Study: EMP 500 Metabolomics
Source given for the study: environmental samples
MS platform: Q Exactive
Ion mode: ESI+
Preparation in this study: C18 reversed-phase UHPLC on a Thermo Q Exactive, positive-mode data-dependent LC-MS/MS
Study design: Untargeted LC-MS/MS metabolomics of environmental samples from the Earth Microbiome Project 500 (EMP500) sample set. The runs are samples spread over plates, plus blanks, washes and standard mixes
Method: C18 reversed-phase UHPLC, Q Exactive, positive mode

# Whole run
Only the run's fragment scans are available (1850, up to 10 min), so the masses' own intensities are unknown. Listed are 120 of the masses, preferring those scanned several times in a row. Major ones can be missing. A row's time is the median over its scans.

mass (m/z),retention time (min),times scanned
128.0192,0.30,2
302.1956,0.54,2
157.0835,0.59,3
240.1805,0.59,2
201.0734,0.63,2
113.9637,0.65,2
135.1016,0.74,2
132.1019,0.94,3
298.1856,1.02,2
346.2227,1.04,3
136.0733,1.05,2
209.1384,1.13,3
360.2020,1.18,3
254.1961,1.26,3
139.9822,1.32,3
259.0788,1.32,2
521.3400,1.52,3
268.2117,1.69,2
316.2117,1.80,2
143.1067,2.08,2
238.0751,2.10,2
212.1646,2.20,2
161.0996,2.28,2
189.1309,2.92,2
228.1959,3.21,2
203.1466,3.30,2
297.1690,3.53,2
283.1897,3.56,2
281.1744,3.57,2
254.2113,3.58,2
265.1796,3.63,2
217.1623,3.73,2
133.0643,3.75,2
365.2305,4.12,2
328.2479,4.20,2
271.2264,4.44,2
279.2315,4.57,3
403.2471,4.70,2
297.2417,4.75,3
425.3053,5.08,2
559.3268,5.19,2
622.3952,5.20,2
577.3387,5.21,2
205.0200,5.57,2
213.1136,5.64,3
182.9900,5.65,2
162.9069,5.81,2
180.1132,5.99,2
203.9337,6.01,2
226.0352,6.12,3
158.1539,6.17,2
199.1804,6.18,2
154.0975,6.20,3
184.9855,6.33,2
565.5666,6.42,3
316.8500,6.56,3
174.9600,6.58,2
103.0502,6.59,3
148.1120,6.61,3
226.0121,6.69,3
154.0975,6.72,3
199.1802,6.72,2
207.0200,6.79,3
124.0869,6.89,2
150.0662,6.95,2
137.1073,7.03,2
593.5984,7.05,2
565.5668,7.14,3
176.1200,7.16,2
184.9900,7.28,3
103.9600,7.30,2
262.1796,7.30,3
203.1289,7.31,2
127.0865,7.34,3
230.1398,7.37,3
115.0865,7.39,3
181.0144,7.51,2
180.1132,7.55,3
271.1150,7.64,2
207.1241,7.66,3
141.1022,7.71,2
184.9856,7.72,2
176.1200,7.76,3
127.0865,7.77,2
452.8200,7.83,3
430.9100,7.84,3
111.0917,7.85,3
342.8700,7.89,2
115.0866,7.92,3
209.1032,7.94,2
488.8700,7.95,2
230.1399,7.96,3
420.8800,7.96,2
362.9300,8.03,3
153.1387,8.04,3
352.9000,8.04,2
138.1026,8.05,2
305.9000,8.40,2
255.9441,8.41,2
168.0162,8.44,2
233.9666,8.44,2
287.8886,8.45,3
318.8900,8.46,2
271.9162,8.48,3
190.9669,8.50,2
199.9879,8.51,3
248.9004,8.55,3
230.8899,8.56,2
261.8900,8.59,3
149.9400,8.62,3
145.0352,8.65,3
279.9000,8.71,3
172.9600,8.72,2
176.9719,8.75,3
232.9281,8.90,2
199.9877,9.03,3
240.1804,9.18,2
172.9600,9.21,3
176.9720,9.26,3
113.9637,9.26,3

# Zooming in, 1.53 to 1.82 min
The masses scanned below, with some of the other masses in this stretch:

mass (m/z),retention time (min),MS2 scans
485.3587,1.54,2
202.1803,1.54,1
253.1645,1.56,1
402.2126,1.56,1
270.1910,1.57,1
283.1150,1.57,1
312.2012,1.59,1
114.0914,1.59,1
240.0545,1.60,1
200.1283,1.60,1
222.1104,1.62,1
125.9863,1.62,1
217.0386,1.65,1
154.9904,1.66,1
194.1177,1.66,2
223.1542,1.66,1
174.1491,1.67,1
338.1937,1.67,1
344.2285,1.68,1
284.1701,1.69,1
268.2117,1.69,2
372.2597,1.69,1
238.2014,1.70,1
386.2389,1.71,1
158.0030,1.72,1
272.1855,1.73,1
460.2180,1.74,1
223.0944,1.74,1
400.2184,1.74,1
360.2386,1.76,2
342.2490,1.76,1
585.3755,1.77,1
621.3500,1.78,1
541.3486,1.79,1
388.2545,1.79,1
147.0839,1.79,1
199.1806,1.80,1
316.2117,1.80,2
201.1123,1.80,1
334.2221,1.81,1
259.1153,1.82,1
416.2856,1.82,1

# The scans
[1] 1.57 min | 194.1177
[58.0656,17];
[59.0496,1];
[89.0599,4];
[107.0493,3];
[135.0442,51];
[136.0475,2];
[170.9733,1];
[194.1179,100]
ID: Likely formula C11H16NO2 ([M]+, ion C11H16NO2+).
Structure candidates for C11H16NO2 [M]+, most likely first:
- (4-carboxyphenyl)methyl-trimethylazanium, C[N+](C)(C)Cc1ccc(C(=O)O)cc1, p=0.57
- (3-carboxyphenyl)methyl-trimethylazanium, C[N+](C)(C)Cc1cccc(C(=O)O)c1, p=0.06
- other, p=0.37
Assigned peaks:
- 58.0656 C3H8N+
- 107.0493 C7H7O+
- 135.0442 C8H7O2+
- 194.1179 precursor

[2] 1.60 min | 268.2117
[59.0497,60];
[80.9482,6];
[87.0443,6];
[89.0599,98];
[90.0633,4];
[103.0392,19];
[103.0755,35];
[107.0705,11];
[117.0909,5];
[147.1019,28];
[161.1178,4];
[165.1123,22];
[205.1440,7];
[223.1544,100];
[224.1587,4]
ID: Likely formula C12H26O5 ([M+NH4]+, ion C12H30NO5+). This scan alone may not settle the call.
Structure candidates for C12H26O5 [M+NH4]+, most likely first:
- 3,6,9,12,15-Pentaoxaheptadecane, CCOCCOCCOCCOCCOCC, p=0.28
- other, p=0.72
Assigned peaks:
- 59.0497 C3H7O+
- 87.0443 C4H7O2+
- 89.0599 C4H9O2+
- 103.0392 C4H7O3+
- 103.0755 C5H11O2+
- 107.0705 C4H11O3+
- 117.0909 C6H13O2+
- 147.1019 C7H15O3+
- 165.1123 C7H17O4+
- 205.1440 C10H21O4+
- 223.1544 C10H23O5+

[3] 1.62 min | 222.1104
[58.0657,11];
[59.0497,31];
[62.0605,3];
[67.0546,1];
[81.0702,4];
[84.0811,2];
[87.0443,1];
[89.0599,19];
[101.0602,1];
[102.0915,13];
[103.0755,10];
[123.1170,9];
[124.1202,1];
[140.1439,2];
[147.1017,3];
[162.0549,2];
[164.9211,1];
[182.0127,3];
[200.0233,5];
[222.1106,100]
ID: Likely formula C10H17NO3 ([M+Na]+, ion C10H17NNaO3+). Another ion of the same compound would help confirm this.
Assigned peaks:
- 58.0657 C3H8N+
- 59.0497 C3H7O+
- 62.0605 C2H8NO+
- 81.0702 C6H9+
- 84.0811 C5H10N+
- 89.0599 C4H9O2+
- 102.0915 C5H12NO+
- 103.0755 C5H11O2+
- 123.1170 C9H15+
- 147.1017 C7H15O3+
- 222.1106 precursor

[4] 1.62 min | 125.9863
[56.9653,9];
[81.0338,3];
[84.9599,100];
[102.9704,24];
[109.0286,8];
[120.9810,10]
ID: Probably not a sample metabolite as such: calcium adduct ion, CaC3H4NO2+.

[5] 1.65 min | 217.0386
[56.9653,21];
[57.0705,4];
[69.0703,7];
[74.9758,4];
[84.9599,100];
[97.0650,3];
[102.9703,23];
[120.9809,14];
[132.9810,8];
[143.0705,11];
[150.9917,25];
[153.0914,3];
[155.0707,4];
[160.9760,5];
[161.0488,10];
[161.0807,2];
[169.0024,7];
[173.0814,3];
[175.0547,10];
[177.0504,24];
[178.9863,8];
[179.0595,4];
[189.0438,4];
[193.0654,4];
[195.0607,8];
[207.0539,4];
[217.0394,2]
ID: Probably not a sample metabolite as such: calcium adduct ion, CaC7H13O5+.

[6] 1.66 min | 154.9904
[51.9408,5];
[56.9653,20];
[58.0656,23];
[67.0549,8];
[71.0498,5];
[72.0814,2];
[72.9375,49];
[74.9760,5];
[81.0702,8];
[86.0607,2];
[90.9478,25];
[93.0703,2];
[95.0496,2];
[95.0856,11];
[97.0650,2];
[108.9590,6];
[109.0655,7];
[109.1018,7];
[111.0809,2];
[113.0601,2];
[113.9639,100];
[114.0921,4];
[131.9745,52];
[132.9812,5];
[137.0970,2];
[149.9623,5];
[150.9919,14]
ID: Reads as inorganic or metal-containing ion.

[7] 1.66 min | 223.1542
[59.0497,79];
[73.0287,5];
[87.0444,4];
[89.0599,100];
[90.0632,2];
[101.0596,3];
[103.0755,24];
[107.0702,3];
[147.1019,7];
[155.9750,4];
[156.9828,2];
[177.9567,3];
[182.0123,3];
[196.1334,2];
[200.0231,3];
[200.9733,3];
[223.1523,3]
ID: Likely Tetraglyme, COCCOCCOCCOCCOC or a close isomer (C10H22O5, [M+H]+). Class: Organooxygen compounds.
Structure candidates for C10H22O5 [M+H]+, most likely first:
- Tetraglyme, COCCOCCOCCOCCOC, p=0.39
- CC(O)COC(C)COCCOCCO (in silico), p=0.04
- other, p=0.57
Assigned peaks:
- 59.0497 C3H7O+
- 73.0287 C3H5O2+
- 89.0599 C4H9O2+
- 103.0755 C5H11O2+
- 147.1019 C7H15O3+
- 223.1523 precursor

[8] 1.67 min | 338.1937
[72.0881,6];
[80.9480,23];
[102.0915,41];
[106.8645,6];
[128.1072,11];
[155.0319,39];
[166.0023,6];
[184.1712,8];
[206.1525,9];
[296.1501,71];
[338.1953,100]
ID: Best ion formula, uncertain: C16H29NNaO5+. Another ion of the same compound would help confirm this.

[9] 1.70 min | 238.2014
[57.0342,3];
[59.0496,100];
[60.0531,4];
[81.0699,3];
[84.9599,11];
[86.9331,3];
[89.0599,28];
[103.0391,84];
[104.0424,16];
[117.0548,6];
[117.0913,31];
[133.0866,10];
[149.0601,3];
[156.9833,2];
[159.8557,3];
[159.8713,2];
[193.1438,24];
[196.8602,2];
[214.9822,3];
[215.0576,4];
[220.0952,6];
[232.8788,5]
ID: Best ion formula, uncertain: C11H28NO4+. This scan alone may not settle the call.
Assigned peaks:
- 59.0496 C3H7O+
- 89.0599 C4H9O2+
- 103.0391 C4H7O3+
- 117.0548 C5H9O3+
- 117.0913 C6H13O2+
- 193.1438 C9H21O4+

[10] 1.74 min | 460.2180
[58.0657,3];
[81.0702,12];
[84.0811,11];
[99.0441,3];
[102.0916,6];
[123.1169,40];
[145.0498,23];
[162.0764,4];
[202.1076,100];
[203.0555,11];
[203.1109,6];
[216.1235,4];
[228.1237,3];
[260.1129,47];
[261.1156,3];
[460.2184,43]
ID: Best ion formula, uncertain: C21H34NO10+.
Structure candidates for C21H33NO10 [M+H]+, most likely first:
- CC1(C)CC(OC(=O)CCC(=O)O)CC(C)(C)N1CCOC(=O)CCC(=O)OCC(=O)O (in silico), p=0.11
- other, p=0.89
Assigned peaks:
- 81.0702 C6H9+
- 84.0811 C5H10N+
- 102.0916 C5H12NO+
- 123.1169 C9H15+
- 145.0498 C6H9O4+
- 202.1076 C9H16NO4+
- 203.0555 C8H11O6+
- 260.1129 C11H18NO6+
- 460.2184 precursor

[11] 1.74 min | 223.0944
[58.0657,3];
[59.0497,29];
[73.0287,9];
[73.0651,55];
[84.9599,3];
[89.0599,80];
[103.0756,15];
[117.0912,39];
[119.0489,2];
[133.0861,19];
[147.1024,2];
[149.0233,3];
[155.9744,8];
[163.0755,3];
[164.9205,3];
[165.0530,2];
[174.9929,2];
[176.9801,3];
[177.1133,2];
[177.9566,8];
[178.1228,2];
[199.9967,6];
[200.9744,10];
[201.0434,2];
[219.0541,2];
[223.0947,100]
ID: Best ion formula, uncertain: C10H16NaO4+. This scan alone may not settle the call.
Assigned peaks:
- 59.0497 C3H7O+
- 73.0287 C3H5O2+
- 73.0651 C4H9O+
- 89.0599 C4H9O2+
- 103.0756 C5H11O2+
- 117.0912 C6H13O2+
- 133.0861 C6H13O3+
- 223.0947 precursor

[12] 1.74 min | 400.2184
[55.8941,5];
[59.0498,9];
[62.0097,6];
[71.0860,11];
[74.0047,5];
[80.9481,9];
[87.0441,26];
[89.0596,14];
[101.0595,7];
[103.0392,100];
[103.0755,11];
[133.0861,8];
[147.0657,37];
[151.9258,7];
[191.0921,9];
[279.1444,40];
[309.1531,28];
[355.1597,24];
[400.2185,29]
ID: Likely formula C16H30O10 ([M+NH4]+, ion C16H34NO10+). This scan alone may not settle the call.
Structure candidates for C16H30O10 [M+NH4]+, most likely first:
- O=C(O)CCC(=O)OCCOCCOCCOCCOCCOCCO (in silico), p=0.12
- other, p=0.88
Assigned peaks:
- 59.0498 C3H7O+
- 71.0860 C5H11+
- 87.0441 C4H7O2+
- 89.0596 C4H9O2+
- 101.0595 C5H9O2+
- 103.0392 C4H7O3+
- 103.0755 C5H11O2+
- 133.0861 C6H13O3+
- 147.0657 C6H11O4+
- 191.0921 C8H15O5+
- 279.1444 C12H23O7+
- 309.1531 C13H25O8+
- 355.1597 C14H27O10+
- 400.2185 precursor

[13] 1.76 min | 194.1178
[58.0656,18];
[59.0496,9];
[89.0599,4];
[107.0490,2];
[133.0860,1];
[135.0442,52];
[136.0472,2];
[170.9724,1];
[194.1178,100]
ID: Likely formula C11H16NO2 ([M]+, ion C11H16NO2+).
Structure candidates for C11H16NO2 [M]+, most likely first:
- (4-carboxyphenyl)methyl-trimethylazanium, C[N+](C)(C)Cc1ccc(C(=O)O)cc1, p=0.57
- (3-carboxyphenyl)methyl-trimethylazanium, C[N+](C)(C)Cc1cccc(C(=O)O)c1, p=0.06
- other, p=0.37
Assigned peaks:
- 58.0656 C3H8N+
- 59.0496 C3H7O+
- 107.0490 C7H7O+
- 135.0442 C8H7O2+
- 194.1178 precursor

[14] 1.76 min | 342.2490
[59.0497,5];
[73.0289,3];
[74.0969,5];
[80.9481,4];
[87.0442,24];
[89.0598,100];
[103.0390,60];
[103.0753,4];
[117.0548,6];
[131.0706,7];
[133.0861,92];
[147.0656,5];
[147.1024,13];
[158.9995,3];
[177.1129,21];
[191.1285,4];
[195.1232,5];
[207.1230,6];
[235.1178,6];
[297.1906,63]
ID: Likely formula C15H32O7 ([M+NH4]+, ion C15H36NO7+).
Assigned peaks:
- 59.0497 C3H7O+
- 87.0442 C4H7O2+
- 89.0598 C4H9O2+
- 103.0390 C4H7O3+
- 117.0548 C5H9O3+
- 131.0706 C6H11O3+
- 133.0861 C6H13O3+
- 147.0656 C6H11O4+
- 147.1024 C7H15O3+
- 177.1129 C8H17O4+
- 195.1232 C8H19O5+
- 297.1906 C13H29O7+

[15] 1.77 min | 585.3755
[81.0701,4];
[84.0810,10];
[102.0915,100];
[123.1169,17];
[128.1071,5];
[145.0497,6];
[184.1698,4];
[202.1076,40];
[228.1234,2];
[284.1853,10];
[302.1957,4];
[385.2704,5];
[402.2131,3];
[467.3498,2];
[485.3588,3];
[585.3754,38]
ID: Best ion formula, uncertain: C30H53N2O9+.
Structure candidates for C30H52N2O9 [M+H]+, most likely first:
- CC1(C)CC(OC(=O)CCC(=O)OC2CC(C)(C)N(CCOC(=O)CCC(=O)O)C(C)(C)C2)CC(C)(C)N1CCO (in silico), p=0.10
- other, p=0.90
Assigned peaks:
- 81.0701 C6H9+
- 84.0810 C5H10N+
- 102.0915 C5H12NO+
- 123.1169 C9H15+
- 128.1071 C7H14NO+
- 145.0497 C6H9O4+
- 202.1076 C9H16NO4+
- 284.1853 C15H26NO4+
- 302.1957 C15H28NO5+
- 385.2704 C20H37N2O5+
- 585.3754 precursor

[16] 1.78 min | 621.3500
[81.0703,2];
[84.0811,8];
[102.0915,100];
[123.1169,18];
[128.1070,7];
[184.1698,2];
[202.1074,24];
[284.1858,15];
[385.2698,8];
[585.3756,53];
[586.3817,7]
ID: Mass differences fit HCl to 585.3756. Low-mass fragments fit 123.1169 C9H15+, 102.0915 C5H12NO+, 84.0811 C5H10N+.

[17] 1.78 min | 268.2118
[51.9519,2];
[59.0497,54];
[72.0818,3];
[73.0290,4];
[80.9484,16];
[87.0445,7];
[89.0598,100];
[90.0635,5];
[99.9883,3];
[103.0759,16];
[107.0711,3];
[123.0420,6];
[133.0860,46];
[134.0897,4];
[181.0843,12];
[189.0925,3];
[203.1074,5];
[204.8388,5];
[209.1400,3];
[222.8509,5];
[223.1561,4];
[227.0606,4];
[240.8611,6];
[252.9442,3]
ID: Likely formula C12H26O5 ([M+NH4]+, ion C12H30NO5+). Class: Organooxygen compounds.
Structure candidates for C12H26O5 [M+NH4]+, most likely first:
- 3,6,9,12,15-Pentaoxaheptadecane, CCOCCOCCOCCOCCOCC, p=0.38
- other, p=0.62
Assigned peaks:
- 59.0497 C3H7O+
- 87.0445 C4H7O2+
- 89.0598 C4H9O2+
- 103.0759 C5H11O2+
- 133.0860 C6H13O3+

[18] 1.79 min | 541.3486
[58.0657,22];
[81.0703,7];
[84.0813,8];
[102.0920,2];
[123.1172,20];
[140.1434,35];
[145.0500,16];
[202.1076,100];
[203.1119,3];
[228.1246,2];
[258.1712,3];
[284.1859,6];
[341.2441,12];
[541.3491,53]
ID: Best ion formula, uncertain: C28H49N2O8+.
Assigned peaks:
- 58.0657 C3H8N+
- 81.0703 C6H9+
- 84.0813 C5H10N+
- 123.1172 C9H15+
- 140.1434 C9H18N+
- 145.0500 C6H9O4+
- 202.1076 C9H16NO4+
- 284.1859 C15H26NO4+
- 341.2441 C18H33N2O4+
- 541.3491 precursor

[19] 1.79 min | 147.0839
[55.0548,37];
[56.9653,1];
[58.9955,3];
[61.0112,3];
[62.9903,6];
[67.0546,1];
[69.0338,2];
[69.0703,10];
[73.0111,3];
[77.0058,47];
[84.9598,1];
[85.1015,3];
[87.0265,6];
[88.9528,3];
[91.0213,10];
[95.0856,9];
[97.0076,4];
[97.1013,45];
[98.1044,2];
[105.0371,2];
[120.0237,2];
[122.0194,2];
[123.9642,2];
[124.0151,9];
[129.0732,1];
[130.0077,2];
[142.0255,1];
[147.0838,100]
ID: Likely formula C7H14OS ([M+H]+, ion C7H15OS+).
Assigned peaks:
- 55.0548 C4H7+
- 58.9955 C2H3S+
- 61.0112 C2H5S+
- 62.9903 CH3OS+
- 69.0338 C4H5O+
- 69.0703 C5H9+
- 73.0111 C3H5S+
- 77.0058 C2H5OS+
- 85.1015 C6H13+
- 87.0265 C4H7S+
- 91.0213 C3H7OS+
- 95.0856 C7H11+
- 97.1013 C7H13+
- 105.0371 C4H9OS+
- 147.0838 precursor

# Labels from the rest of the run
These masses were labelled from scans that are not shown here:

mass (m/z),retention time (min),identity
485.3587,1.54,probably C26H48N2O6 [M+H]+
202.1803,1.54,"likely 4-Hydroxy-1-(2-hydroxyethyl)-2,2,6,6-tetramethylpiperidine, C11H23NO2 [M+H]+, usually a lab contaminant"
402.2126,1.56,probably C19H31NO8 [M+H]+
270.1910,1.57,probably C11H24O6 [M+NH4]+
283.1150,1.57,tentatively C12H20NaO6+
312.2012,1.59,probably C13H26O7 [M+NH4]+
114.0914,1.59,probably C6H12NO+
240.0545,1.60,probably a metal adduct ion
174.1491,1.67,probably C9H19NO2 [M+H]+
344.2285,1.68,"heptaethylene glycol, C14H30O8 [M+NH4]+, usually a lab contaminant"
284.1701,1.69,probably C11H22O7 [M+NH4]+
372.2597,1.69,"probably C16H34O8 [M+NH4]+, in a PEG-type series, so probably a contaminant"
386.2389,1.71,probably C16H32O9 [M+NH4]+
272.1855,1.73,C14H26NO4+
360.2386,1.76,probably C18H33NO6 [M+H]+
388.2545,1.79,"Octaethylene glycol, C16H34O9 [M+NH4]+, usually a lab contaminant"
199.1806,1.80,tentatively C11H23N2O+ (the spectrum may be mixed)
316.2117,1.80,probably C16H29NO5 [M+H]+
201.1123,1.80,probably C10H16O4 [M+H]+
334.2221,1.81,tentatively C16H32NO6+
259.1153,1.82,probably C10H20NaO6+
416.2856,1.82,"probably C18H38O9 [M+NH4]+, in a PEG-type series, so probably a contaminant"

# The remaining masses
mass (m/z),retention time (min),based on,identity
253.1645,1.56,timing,probably [M+H]+ of the molecule that gives 270.1910 (C11H24O6)
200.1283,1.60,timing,probably [M+H]+ of the molecule that gives 222.1104 (C10H17NO3)
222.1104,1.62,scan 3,probably C10H17NO3 [M+Na]+
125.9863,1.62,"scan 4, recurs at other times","probably a calcium adduct ion (perhaps background, or a peak's tail)"
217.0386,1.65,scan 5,probably a calcium adduct ion
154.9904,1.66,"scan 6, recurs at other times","probably an inorganic or metal-containing ion (perhaps background, or a peak's tail)"
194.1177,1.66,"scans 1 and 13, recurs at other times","probably C11H16NO2 [M]+ (perhaps background, or a peak's tail)"
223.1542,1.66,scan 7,"likely Tetraglyme or an isomer, C10H22O5 [M+H]+, usually a lab contaminant"
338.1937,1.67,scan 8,tentatively C16H29NNaO5+
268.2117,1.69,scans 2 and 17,probably C12H26O5 [M+NH4]+
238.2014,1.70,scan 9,tentatively C11H28NO4+
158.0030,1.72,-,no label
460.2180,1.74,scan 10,tentatively C21H34NO10+
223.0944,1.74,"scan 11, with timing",probably [M+Na]+ of the molecule that gives 201.1123 (C10H16O4)
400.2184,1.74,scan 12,probably C16H30O10 [M+NH4]+
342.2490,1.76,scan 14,probably C15H32O7 [M+NH4]+
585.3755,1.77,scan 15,tentatively C30H53N2O9+
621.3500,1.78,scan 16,no label
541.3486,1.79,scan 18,tentatively C28H49N2O8+
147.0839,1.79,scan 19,probably C7H14OS [M+H]+

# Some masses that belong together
- At 1.57 min, 2 masses probably come from one molecule, C11H24O6: 270.1910 [M+NH4]+ and 253.1645 [M+H]+.
- At 1.62 min, 2 masses probably come from one molecule, C10H17NO3: 222.1104 [M+Na]+ and 200.1283 [M+H]+.
- At 1.80 min, 2 masses probably come from one molecule, C10H16O4: 201.1123 [M+H]+ and 223.0944 [M+Na]+.